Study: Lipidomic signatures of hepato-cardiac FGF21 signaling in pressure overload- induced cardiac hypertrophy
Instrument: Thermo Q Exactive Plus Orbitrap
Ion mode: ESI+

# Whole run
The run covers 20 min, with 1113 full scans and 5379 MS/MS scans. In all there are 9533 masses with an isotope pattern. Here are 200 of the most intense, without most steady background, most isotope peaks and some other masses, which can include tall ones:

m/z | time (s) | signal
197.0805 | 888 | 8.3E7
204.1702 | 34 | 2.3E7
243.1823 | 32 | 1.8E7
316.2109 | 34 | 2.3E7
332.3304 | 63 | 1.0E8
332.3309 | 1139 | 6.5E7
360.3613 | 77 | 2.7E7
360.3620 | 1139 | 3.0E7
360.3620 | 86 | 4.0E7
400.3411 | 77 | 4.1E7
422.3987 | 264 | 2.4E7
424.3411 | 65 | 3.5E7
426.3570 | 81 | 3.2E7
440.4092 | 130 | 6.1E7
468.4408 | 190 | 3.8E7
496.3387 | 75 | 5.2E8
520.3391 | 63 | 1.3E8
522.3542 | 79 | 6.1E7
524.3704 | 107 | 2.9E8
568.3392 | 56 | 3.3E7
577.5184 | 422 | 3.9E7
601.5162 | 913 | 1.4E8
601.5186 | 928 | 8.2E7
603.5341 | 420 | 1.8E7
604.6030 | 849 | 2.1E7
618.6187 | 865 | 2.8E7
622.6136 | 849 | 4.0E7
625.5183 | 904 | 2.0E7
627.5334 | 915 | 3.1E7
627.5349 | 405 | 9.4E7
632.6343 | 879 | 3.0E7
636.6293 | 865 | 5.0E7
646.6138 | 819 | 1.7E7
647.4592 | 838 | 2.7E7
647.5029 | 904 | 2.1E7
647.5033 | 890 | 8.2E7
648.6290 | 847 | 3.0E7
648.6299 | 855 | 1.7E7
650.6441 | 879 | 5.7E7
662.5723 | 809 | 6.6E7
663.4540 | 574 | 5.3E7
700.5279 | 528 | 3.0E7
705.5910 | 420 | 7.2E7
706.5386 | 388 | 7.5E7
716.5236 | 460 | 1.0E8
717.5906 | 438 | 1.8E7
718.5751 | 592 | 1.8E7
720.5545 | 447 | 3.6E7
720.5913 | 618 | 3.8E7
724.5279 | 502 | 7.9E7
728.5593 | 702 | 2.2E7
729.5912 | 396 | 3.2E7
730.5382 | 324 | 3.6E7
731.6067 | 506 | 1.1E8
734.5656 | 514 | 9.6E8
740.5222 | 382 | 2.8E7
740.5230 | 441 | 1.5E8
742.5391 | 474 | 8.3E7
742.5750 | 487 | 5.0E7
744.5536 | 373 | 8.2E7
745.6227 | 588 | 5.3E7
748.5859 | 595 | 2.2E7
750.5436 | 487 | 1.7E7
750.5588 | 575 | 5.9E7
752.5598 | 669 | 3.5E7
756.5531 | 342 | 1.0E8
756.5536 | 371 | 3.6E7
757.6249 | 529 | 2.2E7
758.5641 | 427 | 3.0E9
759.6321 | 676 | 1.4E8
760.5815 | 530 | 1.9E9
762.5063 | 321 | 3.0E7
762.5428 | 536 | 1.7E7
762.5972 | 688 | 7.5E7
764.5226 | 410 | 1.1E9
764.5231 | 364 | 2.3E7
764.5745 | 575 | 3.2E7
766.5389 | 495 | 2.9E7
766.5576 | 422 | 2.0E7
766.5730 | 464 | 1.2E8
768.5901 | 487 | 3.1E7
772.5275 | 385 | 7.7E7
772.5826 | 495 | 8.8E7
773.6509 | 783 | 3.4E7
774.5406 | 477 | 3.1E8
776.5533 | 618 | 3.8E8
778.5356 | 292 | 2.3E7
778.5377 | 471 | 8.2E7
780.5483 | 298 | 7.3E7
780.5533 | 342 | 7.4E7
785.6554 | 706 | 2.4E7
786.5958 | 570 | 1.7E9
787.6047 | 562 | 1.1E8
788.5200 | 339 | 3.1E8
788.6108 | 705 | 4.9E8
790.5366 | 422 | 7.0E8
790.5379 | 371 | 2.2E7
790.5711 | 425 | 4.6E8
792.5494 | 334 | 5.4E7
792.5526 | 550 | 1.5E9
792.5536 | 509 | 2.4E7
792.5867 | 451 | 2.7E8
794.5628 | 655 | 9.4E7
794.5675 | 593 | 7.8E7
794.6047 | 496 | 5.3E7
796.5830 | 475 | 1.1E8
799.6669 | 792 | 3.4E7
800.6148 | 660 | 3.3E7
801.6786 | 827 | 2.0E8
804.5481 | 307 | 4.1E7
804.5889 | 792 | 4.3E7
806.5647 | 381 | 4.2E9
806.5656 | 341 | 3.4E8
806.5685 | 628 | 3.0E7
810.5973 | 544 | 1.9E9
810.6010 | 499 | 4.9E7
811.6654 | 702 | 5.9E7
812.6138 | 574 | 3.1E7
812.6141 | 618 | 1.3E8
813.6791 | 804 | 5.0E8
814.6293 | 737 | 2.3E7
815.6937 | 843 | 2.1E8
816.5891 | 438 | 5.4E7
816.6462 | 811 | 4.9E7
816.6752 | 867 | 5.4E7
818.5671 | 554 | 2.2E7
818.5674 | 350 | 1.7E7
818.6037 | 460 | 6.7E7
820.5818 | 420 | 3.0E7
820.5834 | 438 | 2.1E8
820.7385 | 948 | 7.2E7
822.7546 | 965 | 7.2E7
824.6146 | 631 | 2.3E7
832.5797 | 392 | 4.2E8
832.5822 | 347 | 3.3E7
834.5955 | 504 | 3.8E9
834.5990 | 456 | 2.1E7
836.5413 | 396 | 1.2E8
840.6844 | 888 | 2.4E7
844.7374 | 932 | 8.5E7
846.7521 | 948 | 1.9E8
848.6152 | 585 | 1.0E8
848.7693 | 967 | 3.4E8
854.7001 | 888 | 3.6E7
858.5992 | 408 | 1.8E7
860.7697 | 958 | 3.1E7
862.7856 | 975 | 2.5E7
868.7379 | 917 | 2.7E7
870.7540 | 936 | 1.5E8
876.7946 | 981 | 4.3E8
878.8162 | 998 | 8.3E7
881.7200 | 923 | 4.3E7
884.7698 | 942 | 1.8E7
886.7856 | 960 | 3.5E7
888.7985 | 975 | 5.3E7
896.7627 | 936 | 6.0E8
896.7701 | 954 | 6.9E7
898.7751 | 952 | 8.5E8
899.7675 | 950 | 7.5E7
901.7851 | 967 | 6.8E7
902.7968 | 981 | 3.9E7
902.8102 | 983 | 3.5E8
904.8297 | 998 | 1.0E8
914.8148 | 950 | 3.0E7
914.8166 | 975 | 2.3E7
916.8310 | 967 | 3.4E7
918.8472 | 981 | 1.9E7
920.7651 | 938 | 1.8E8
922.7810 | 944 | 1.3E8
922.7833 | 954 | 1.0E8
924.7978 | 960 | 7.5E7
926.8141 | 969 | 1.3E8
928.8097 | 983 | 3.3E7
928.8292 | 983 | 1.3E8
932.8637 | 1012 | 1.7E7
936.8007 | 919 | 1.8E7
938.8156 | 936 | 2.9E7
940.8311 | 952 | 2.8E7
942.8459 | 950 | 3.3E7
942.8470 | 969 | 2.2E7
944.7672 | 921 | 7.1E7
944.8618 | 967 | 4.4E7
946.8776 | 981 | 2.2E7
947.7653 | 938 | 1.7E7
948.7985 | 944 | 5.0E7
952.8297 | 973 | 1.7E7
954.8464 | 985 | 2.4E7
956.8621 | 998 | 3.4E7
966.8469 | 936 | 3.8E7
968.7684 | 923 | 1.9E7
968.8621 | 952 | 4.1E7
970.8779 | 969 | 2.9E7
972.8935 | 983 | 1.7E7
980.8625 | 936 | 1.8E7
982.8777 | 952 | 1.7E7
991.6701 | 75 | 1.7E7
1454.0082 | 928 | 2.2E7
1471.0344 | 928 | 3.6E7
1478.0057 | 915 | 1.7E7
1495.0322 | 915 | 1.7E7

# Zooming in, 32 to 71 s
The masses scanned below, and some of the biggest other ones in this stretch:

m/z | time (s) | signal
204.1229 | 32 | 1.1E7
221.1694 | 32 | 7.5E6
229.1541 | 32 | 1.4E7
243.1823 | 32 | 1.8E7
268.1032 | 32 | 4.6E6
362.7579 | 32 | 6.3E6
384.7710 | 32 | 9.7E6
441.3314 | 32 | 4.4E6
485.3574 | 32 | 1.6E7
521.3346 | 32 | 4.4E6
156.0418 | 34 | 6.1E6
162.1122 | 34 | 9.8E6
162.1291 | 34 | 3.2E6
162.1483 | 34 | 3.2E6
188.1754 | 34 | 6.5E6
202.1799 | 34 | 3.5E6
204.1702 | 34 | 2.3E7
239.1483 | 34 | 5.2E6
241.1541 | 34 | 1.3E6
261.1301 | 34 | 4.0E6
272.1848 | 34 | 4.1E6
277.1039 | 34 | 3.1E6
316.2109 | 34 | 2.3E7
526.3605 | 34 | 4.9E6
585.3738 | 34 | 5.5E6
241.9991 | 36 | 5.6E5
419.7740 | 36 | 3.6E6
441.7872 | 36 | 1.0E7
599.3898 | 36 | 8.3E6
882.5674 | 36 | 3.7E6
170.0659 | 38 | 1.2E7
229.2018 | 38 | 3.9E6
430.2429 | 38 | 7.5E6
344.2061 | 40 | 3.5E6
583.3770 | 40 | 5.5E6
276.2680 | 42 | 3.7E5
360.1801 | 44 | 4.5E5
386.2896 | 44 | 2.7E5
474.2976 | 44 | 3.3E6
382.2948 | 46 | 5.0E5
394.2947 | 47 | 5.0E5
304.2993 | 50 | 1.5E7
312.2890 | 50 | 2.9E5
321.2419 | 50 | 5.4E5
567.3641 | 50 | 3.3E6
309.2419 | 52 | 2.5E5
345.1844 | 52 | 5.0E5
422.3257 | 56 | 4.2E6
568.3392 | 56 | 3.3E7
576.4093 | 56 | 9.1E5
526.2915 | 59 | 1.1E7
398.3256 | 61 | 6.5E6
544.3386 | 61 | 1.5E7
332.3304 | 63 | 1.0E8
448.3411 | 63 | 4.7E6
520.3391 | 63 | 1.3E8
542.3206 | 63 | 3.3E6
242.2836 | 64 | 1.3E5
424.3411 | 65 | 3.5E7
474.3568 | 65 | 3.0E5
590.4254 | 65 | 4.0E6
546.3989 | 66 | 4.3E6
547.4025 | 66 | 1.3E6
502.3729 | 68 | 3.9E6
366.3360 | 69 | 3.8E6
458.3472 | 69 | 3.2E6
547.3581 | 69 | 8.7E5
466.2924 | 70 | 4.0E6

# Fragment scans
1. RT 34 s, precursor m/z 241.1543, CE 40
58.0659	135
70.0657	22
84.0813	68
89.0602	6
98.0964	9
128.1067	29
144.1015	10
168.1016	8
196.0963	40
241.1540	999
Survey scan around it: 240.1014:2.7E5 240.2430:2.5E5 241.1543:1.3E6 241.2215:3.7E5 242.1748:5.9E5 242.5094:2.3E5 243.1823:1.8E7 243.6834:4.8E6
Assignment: The ion is C12H21N2O3+. Confidence 1.00. Likely class: Carboxylic acids and derivatives.
Assigned peaks: 58.0659 C3H8N+ | 70.0657 C4H8N+ | 84.0813 C5H10N+ | 98.0964 C6H12N+ | 128.1067 C7H14NO+ | 144.1015 C7H14NO2+ (C5H7NO lost) | 168.1016 C9H14NO2+ (C3H7NO lost) | 196.0963 C10H14NO3+ (C2H7N lost) | 241.1540 C12H21N2O3+ (precursor)

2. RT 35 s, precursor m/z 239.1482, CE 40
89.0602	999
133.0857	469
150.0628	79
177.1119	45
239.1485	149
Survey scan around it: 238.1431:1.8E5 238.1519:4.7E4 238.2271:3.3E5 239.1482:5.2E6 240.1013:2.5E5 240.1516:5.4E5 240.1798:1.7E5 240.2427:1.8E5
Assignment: Likely pentaethylene glycol, OCCOCCOCCOCCOCCO (C10H22O6, [M+H]+). Confidence 0.83. Likely class: Organooxygen compounds.
Assigned peaks: 89.0602 C4H9O2+ (*CCOCCO) | 133.0857 C6H13O3+ (*CCOCCOCCO) | 177.1119 C8H17O4+ (*CCOCCOCCOCCO) | 239.1485 C10H23O6+ (precursor)
Chance of each structure for C10H22O6 [M+H]+: 83% pentaethylene glycol, OCCOCCOCCOCCOCCO | 17% none of these

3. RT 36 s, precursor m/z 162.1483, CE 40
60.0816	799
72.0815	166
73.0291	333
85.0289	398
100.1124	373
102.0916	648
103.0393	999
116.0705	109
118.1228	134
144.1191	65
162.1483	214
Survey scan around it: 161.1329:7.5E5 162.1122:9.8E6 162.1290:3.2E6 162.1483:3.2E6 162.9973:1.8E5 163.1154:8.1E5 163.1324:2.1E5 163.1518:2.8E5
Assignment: Ion formula probably C8H20NO2+. The call may need more than this one scan. Confidence 0.80. The spectrum may be mixed.
Assigned peaks: 60.0816 C3H10N+ | 72.0815 C4H10N+ (C4H10O2 lost) | 73.0291 C3H5O2+ | 100.1124 C6H14N+ (C2H6O2 lost) | 102.0916 C5H12NO+ (C3H8O lost) | 118.1228 C6H16NO+ (C2H4O lost) | 162.1483 C8H20NO2+ (precursor)
Chance of each structure for C8H20NO2 [M]+: 10% CCCOC(O)C[N+](C)(C)C (in silico) | 5% CC(C)OC(O)C[N+](C)(C)C (in silico) | 3% 2,4-dihydroxypentyl(trimethyl)azanium, CC(O)CC(O)C[N+](C)(C)C | 82% none of these

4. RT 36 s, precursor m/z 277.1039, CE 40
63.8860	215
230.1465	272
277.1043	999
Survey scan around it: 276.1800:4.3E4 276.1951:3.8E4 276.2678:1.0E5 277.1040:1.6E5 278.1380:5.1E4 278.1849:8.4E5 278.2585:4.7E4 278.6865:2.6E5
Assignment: Appears at about the same time as scan 2, and the two masses fit one molecule, C10H22O6, as [M+H]+ there and [M+K]+ here. The ion is then C10H22KO6+.

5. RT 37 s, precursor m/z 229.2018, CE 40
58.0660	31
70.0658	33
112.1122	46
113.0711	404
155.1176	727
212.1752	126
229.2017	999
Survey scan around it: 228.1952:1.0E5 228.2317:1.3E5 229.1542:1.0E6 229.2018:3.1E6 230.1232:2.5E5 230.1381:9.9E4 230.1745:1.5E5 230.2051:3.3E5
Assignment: C11H25N4O+; most likely C11H24N4O as [M+H]+. No structure assigned. Confidence 0.92.
Assigned peaks: 58.0660 C3H8N+ | 70.0658 C4H8N+ | 112.1122 C7H14N+ | 113.0711 C5H9N2O+ | 155.1176 C8H15N2O+ (C3H10N2 lost) | 212.1752 C11H22N3O+ (NH3 lost) | 229.2017 C11H25N4O+ (precursor)
Chance of each structure for C11H24N4O [M+H]+: 15% NCCCNCCCCN1CCCNC1=O (in silico) | 3% N-(3-aminopropyl)-N'-(3-isocyanatopropyl)butane-1,4-diamine, NCCCNCCCCNCCCN=C=O | 82% none of these

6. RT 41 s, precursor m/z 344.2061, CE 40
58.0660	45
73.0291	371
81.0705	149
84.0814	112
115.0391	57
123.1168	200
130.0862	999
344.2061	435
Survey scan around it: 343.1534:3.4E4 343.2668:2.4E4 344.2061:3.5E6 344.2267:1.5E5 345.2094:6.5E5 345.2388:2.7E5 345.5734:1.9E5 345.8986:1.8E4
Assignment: The ion is C17H30NO6+. Confidence 0.97.
Assigned peaks: 58.0660 C3H8N+ | 73.0291 C3H5O2+ | 81.0705 C6H9+ | 84.0814 C5H10N+ | 115.0391 C5H7O3+ | 123.1168 C9H15+ | 130.0862 C6H12NO2+ | 344.2061 C17H30NO6+ (precursor)

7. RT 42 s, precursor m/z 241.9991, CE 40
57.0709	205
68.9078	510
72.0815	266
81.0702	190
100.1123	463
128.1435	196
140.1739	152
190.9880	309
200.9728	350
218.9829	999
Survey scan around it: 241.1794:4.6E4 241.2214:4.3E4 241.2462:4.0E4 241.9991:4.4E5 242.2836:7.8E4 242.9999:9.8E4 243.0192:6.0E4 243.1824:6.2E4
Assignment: Unknown.

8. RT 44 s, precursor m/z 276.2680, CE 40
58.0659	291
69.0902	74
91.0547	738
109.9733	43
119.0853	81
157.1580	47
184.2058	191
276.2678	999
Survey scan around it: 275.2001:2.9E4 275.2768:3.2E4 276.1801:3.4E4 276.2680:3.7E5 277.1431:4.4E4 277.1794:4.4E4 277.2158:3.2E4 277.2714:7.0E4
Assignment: The ion is C19H34N+. Confidence 1.00. Likely class: Benzene and substituted derivatives.
Assigned peaks: 58.0659 C3H8N+ | 91.0547 C7H7+ | 119.0853 C9H11+ | 184.2058 C12H26N+ (C7H8 lost) | 276.2678 C19H34N+ (precursor)

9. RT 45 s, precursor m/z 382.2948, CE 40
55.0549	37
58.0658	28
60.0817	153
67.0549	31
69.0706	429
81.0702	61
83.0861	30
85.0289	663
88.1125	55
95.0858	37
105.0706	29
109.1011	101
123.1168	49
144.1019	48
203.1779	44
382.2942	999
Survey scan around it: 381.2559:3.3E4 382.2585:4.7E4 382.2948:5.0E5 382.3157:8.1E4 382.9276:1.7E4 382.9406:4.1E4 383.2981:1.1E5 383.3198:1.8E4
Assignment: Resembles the [M+H]+ spectrum of CAR 18:2 (m/z 424.3421); the precursor differs by -C3H6. Ion C22H40NO4+, neutral C22H39NO4. Suggests C3H6 fewer (shorter chain). Treat the relationship as a lead only.
Assigned peaks: 55.0549 C4H7+ | 60.0817 C3H10N+ | 67.0549 C5H7+ | 69.0706 C5H9+ | 81.0702 C6H9+ | 83.0861 C6H11+ | 85.0289 C4H5O2+ | 95.0858 C7H11+ | 105.0706 C8H9+ | 109.1011 C8H13+ | 123.1168 C9H15+ | 144.1019 C7H14NO2+ | 382.2942 C22H40NO4+ (precursor)

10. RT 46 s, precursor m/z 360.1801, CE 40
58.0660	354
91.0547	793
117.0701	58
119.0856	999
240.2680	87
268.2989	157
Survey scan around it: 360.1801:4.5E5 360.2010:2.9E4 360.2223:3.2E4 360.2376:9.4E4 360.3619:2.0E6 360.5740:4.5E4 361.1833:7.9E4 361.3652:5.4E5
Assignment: Ion formula probably C20H26NO5+. Confidence 0.62. The spectrum may be mixed.
Assigned peaks: 91.0547 C7H7+ | 117.0701 C9H9+ | 119.0856 C9H11+

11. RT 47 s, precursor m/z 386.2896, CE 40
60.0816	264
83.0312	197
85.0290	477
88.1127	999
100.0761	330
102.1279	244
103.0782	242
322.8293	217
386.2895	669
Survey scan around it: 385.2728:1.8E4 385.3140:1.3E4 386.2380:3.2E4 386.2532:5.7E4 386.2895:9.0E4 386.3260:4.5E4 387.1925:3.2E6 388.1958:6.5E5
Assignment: Ion formula probably C21H40NO5+. Confidence 0.65. The spectrum may be mixed.
Assigned peaks: 60.0816 C3H10N+ | 85.0290 C4H5O2+ | 88.1127 C5H14N+ | 100.0761 C5H10NO+ | 102.1279 C6H16N+ | 386.2895 C21H40NO5+ (precursor)

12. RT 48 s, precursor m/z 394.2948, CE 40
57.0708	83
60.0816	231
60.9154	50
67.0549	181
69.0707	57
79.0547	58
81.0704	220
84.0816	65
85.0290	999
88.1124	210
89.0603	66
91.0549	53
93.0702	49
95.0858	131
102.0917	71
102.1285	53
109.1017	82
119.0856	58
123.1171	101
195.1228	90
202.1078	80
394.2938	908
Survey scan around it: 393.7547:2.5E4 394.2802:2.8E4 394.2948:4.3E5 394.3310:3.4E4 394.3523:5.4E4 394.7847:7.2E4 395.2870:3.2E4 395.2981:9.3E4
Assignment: The ion is C23H40NO4+. Confidence 1.00. Likely class: Fatty Acyls.
Assigned peaks: 57.0708 C4H9+ | 60.0816 C3H10N+ | 67.0549 C5H7+ | 69.0707 C5H9+ | 79.0547 C6H7+ | 81.0704 C6H9+ | 84.0816 C5H10N+ | 85.0290 C4H5O2+ | 88.1124 C5H14N+ | 91.0549 C7H7+ | 93.0702 C7H9+ | 95.0858 C7H11+ | 102.0917 C5H12NO+ | 102.1285 C6H16N+ | 109.1017 C8H13+ | 119.0856 C9H11+ | 123.1171 C9H15+ | 202.1078 C9H16NO4+ | 394.2938 C23H40NO4+ (precursor)

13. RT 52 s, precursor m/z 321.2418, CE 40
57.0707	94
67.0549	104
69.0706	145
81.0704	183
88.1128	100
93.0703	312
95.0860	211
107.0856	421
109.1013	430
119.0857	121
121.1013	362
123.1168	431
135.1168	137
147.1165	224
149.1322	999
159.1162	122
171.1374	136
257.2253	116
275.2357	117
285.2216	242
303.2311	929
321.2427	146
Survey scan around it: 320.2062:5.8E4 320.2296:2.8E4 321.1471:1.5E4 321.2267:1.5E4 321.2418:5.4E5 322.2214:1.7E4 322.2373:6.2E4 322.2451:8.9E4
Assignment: The ion is C20H33O3+. Confidence 1.00. Likely class: Prenol lipids.
Assigned peaks: 57.0707 C4H9+ | 67.0549 C5H7+ | 69.0706 C5H9+ | 81.0704 C6H9+ | 93.0703 C7H9+ | 95.0860 C7H11+ | 107.0856 C8H11+ | 109.1013 C8H13+ | 119.0857 C9H11+ | 121.1013 C9H13+ | 123.1168 C9H15+ | 135.1168 C10H15+ | 147.1165 C11H15+ | 149.1322 C11H17+ | 285.2216 C20H29O+ (2 H2O lost) | 303.2311 C20H31O2+ (H2O lost) | 321.2427 C20H33O3+ (precursor)

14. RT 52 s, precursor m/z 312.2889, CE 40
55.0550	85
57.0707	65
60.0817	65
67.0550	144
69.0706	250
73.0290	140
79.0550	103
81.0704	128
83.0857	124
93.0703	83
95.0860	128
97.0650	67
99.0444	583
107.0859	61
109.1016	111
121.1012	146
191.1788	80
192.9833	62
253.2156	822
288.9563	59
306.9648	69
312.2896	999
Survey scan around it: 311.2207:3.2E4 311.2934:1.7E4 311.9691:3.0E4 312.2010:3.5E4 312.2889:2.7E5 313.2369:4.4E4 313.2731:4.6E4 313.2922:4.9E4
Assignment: C19H38NO2+; most likely C19H38NO2 as [M]+. No structure assigned. Confidence 0.92. Likely class: Organonitrogen compounds.
Assigned peaks: 55.0550 C4H7+ | 57.0707 C4H9+ | 60.0817 C3H10N+ | 67.0550 C5H7+ | 69.0706 C5H9+ | 73.0290 C3H5O2+ | 79.0550 C6H7+ | 81.0704 C6H9+ | 83.0857 C6H11+ | 93.0703 C7H9+ | 95.0860 C7H11+ | 97.0650 C6H9O+ | 99.0444 C5H7O2+ | 107.0859 C8H11+ | 109.1016 C8H13+ | 121.1012 C9H13+ | 253.2156 C16H29O2+ (C3H9N lost) | 312.2896 C19H38NO2+ (precursor)

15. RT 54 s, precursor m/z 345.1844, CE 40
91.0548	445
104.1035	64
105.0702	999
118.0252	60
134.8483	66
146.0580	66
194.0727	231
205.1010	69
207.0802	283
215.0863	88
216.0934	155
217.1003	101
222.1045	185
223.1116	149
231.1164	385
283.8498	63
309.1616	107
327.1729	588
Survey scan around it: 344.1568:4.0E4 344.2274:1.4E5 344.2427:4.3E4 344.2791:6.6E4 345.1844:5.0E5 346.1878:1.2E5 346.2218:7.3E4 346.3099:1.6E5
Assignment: C24H25O2+; most likely C24H24O2 as [M+H]+. No structure assigned. Confidence 0.93.
Assigned peaks: 91.0548 C7H7+ | 105.0702 C8H9+ | 194.0727 C14H10O+• | 205.1010 C16H13+ | 207.0802 C15H11O+ | 215.0863 C17H11+ | 216.0934 C17H12+• | 222.1045 C16H14O+• | 223.1116 C16H15O+ | 231.1164 C18H15+

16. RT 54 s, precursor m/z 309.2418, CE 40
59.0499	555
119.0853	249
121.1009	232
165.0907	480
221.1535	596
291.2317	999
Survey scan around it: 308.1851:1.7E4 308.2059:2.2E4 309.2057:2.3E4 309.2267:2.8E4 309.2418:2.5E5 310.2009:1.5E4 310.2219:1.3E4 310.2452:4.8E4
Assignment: The ion is C19H33O3+. Confidence 0.90.
Assigned peaks: 59.0499 C3H7O+ | 119.0853 C9H11+ | 121.1009 C9H13+ | 165.0907 C10H13O2+ | 221.1535 C14H21O2+ (C5H12O lost) | 291.2317 C19H31O2+ (H2O lost)

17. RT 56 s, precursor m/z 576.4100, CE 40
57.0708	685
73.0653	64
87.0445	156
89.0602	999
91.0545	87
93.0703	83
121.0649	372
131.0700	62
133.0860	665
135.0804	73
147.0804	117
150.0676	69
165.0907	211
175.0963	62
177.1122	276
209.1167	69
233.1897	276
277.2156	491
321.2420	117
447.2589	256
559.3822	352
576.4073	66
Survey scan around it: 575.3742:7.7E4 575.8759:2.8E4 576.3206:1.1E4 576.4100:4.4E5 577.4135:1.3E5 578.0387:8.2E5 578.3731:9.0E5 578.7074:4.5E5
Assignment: The ion is C30H58NO9+. Confidence 1.00.
Assigned peaks: 57.0708 C4H9+ | 73.0653 C4H9O+ | 87.0445 C4H7O2+ | 89.0602 C4H9O2+ | 91.0545 C7H7+ | 93.0703 C7H9+ | 121.0649 C8H9O+ | 131.0700 C6H11O3+ | 133.0860 C6H13O3+ | 135.0804 C9H11O+ | 147.0804 C10H11O+ | 165.0907 C10H13O2+ | 175.0963 C8H15O4+ | 177.1122 C8H17O4+ | 209.1167 C12H17O3+ | 233.1897 C16H25O+ | 277.2156 C18H29O2+ | 447.2589 C22H39O9+ | 576.4073 C30H58NO9+ (precursor)

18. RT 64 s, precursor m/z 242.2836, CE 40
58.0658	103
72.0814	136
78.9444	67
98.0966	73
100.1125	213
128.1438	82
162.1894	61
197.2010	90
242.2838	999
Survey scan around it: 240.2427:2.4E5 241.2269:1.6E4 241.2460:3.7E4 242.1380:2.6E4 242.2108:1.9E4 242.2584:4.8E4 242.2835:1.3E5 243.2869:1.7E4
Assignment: The ion is C16H36N+. Confidence 0.99. Likely class: Organonitrogen compounds.
Assigned peaks: 58.0658 C3H8N+ | 72.0814 C4H10N+ | 100.1125 C6H14N+ | 128.1438 C8H18N+ | 242.2838 C16H36N+ (precursor)
Chance of each structure: 11% Tetrabutylammonium, CCCC[N+](CCCC)(CCCC)CCCC as [M]+ | 5% Hexadecylamine, CCCCCCCCCCCCCCCCN as [M+H]+ | 4% butyl-ethyl-dipentylazanium, CCCCC[N+](CC)(CCCC)CCCCC as [M]+ | 80% none of these

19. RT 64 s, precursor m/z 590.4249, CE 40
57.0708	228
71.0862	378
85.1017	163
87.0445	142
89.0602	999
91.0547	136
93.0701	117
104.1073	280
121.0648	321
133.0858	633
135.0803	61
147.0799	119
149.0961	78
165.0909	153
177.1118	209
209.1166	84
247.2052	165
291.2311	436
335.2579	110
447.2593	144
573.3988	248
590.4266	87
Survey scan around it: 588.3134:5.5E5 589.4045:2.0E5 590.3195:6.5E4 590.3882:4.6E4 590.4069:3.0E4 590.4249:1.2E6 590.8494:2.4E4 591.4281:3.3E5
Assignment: The ion is C31H60NO9+. Confidence 1.00. Likely class: Phenol ethers.
Assigned peaks: 57.0708 C4H9+ | 71.0862 C5H11+ | 85.1017 C6H13+ | 87.0445 C4H7O2+ | 91.0547 C7H7+ | 93.0701 C7H9+ | 121.0648 C8H9O+ | 135.0803 C9H11O+ | 147.0799 C10H11O+ | 149.0961 C10H13O+ | 165.0909 C10H13O2+ | 209.1166 C12H17O3+ | 247.2052 C17H27O+ | 291.2311 C19H31O2+ | 447.2593 C22H39O9+ | 573.3988 C31H57O9+ (NH3 lost) | 590.4266 C31H60NO9+ (precursor)

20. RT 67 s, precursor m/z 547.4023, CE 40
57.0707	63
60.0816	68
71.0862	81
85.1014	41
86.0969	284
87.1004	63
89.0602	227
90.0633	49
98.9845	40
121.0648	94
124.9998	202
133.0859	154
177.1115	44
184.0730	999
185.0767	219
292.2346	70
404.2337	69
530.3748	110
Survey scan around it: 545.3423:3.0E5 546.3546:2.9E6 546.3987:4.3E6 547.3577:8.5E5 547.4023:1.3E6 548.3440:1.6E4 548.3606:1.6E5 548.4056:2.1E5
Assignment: Fragments with one fitting formula: 89.0602 C4H9O2+, 86.0969 C5H12N+, 71.0862 C5H11+, 60.0816 C3H10N+, 57.0707 C4H9+. Often a marker: 89.0602 (polyethylene glycol unit); isomers are possible.

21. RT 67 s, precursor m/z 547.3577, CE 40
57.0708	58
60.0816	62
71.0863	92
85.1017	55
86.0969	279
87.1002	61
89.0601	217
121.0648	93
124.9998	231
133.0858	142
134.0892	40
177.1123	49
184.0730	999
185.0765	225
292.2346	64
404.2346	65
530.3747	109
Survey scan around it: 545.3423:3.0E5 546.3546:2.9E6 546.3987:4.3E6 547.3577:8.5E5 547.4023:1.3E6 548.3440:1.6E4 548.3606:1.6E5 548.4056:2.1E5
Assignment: A weak lead: PC 20:1, C28H54NO8P, [M+H-H2O]+. What was isolated is the M+1 isotope of that ion. Confidence 0.68. The spectrum may be mixed.

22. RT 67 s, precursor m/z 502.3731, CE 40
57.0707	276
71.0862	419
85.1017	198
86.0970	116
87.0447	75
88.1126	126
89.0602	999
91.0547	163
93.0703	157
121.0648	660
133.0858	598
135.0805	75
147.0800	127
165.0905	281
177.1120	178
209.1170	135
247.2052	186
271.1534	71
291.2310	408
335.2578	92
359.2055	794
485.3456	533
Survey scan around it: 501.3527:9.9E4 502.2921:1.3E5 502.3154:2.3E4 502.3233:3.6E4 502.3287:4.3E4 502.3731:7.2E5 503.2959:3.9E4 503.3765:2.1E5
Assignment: [M+NH4]+ of C27H48O7; best candidate, uncertain: CCCCCCCCCc1ccc(OCCOCCOCCOCCOCCOCCO)cc1. Confidence 0.53.
Assigned peaks: 57.0707 C4H9+ | 71.0862 C5H11+ | 85.1017 C6H13+ | 87.0447 C4H7O2+ | 91.0547 C7H7+ | 93.0703 C7H9+ | 121.0648 C8H9O+ | 135.0805 C9H11O+ | 147.0800 C10H11O+ | 165.0905 C10H13O2+ | 209.1170 C12H17O3+ | 247.2052 C17H27O+ | 271.1534 C14H23O5+ | 359.2055 C18H31O7+
Chance of each structure for C27H48O7 [M+NH4]+: 53% CCCCCCCCCc1ccc(OCCOCCOCCOCCOCCOCCO)cc1 | 5% CCCCCCC(C)(C)c1ccc(OCCOCCOCCOCCOCCOCCO)cc1 | 42% none of these

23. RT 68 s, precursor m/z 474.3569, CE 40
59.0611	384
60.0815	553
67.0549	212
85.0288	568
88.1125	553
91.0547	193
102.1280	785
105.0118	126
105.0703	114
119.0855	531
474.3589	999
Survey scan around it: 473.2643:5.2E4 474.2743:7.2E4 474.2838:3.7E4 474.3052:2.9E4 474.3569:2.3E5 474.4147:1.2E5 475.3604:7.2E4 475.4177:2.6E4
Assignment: The ion is C29H48NO4+. Confidence 0.98. Likely class: Fatty Acyls.
Assigned peaks: 60.0815 C3H10N+ | 67.0549 C5H7+ | 85.0288 C4H5O2+ | 88.1125 C5H14N+ | 91.0547 C7H7+ | 102.1280 C6H16N+ | 105.0703 C8H9+ | 119.0855 C9H11+ | 474.3589 C29H48NO4+ (precursor)

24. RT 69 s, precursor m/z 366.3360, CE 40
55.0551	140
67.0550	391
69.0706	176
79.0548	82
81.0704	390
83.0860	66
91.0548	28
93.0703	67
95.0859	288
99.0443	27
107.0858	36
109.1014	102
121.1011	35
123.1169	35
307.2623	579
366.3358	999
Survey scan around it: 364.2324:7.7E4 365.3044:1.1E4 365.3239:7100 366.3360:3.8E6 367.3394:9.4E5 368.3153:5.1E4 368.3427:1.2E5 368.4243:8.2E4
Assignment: The ion is C23H44NO2+. Confidence 1.00.
Assigned peaks: 55.0551 C4H7+ | 67.0550 C5H7+ | 69.0706 C5H9+ | 79.0548 C6H7+ | 81.0704 C6H9+ | 83.0860 C6H11+ | 91.0548 C7H7+ | 93.0703 C7H9+ | 95.0859 C7H11+ | 99.0443 C5H7O2+ | 107.0858 C8H11+ | 109.1014 C8H13+ | 121.1011 C9H13+ | 123.1169 C9H15+ | 307.2623 C20H35O2+ (C3H9N lost) | 366.3358 C23H44NO2+ (precursor)

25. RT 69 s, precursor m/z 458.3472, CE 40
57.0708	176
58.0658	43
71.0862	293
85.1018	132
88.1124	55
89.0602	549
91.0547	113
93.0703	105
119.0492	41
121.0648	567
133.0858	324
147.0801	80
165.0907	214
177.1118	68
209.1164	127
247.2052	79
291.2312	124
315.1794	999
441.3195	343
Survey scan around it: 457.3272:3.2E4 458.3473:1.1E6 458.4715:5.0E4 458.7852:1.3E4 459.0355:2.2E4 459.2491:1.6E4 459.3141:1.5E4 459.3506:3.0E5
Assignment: The ion is C25H48NO6+. Confidence 1.00. Likely class: Benzene and substituted derivatives.
Assigned peaks: 57.0708 C4H9+ | 71.0862 C5H11+ | 85.1018 C6H13+ | 91.0547 C7H7+ | 93.0703 C7H9+ | 119.0492 C8H7O+ | 121.0648 C8H9O+ | 147.0801 C10H11O+ | 165.0907 C10H13O2+ | 247.2052 C17H27O+ | 315.1794 C16H27O6+

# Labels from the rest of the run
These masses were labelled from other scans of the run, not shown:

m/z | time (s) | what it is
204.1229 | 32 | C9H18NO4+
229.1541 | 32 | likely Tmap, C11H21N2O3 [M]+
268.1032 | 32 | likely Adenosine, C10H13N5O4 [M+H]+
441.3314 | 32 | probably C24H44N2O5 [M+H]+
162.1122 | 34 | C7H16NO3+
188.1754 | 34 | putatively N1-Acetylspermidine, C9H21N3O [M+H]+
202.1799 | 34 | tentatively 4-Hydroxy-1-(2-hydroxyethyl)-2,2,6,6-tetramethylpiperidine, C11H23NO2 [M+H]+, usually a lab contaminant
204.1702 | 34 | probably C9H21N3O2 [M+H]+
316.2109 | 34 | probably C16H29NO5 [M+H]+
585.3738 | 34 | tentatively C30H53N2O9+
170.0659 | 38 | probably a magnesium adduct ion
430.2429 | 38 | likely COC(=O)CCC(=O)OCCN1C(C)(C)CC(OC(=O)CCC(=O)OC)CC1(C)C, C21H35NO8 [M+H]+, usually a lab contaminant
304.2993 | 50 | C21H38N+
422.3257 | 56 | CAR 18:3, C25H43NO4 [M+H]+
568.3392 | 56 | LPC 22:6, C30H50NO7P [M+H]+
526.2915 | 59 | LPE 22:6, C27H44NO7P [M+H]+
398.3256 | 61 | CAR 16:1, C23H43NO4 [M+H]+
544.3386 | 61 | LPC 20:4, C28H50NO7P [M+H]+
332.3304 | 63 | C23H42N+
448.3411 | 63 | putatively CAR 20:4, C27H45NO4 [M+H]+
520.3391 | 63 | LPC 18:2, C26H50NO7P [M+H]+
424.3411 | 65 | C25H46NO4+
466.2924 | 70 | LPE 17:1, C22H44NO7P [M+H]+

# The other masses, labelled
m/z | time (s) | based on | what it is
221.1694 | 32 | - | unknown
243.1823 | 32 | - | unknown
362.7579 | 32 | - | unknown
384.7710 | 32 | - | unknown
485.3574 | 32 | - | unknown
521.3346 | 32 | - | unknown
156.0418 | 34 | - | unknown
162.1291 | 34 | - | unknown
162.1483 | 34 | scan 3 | tentatively C8H20NO2+ (the spectrum may be mixed)
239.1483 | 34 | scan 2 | likely pentaethylene glycol, C10H22O6 [M+H]+, usually a lab contaminant
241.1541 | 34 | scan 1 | C12H21N2O3+
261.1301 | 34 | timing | probably [M+Na]+ of the molecule that gives 239.1483 (likely pentaethylene glycol), usually a lab contaminant
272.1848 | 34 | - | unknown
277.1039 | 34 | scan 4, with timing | probably [M+K]+ of the molecule that gives 239.1483 (likely pentaethylene glycol), usually a lab contaminant
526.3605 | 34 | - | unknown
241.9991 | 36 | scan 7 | unknown
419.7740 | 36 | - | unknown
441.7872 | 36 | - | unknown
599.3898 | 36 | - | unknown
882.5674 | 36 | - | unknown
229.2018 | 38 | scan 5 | probably C11H24N4O [M+H]+
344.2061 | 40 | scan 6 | C17H30NO6+
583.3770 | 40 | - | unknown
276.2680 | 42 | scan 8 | C19H34N+
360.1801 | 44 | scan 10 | tentatively C20H26NO5+ (the spectrum may be mixed)
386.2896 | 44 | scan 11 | tentatively C21H40NO5+ (the spectrum may be mixed)
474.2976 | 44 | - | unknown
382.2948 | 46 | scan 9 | probably C22H39NO4 [M+H]+
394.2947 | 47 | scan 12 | C23H40NO4+
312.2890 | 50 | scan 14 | probably C19H38NO2 [M]+
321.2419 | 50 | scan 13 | C20H33O3+
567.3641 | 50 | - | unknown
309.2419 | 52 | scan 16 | C19H33O3+
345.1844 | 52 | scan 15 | probably C24H24O2 [M+H]+
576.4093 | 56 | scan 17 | C30H58NO9+
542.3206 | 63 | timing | probably [M+Na]+ of the molecule that gives 520.3391 (LPC 18:2)
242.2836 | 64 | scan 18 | C16H36N+
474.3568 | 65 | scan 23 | C29H48NO4+
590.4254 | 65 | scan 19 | C31H60NO9+, in a PEG-type series, so probably a contaminant
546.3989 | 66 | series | probably a PEG-type polymer or detergent, in a series 44.026 Da apart in neutral mass
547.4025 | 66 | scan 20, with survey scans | probably an isotope peak of 546.3989
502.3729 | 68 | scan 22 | tentatively CCCCCCCCCc1ccc(OCCOCCOCCOCCOCCOCCO)cc1, C27H48O7 [M+NH4]+, usually a lab contaminant
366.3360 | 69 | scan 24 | C23H44NO2+
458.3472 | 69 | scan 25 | C25H48NO6+, in a PEG-type series, so probably a contaminant
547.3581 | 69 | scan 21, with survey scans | probably an isotope peak of 546.3549

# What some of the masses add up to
- At 34 s, 3 masses probably come from one molecule, likely pentaethylene glycol (C10H22O6), usually a lab contaminant: 239.1483 [M+H]+, 261.1301 [M+Na]+ and 277.1039 [M+K]+.
- At 63 s, 2 masses probably come from one molecule, LPC 18:2 (C26H50NO7P): 520.3391 [M+H]+ and 542.3206 [M+Na]+.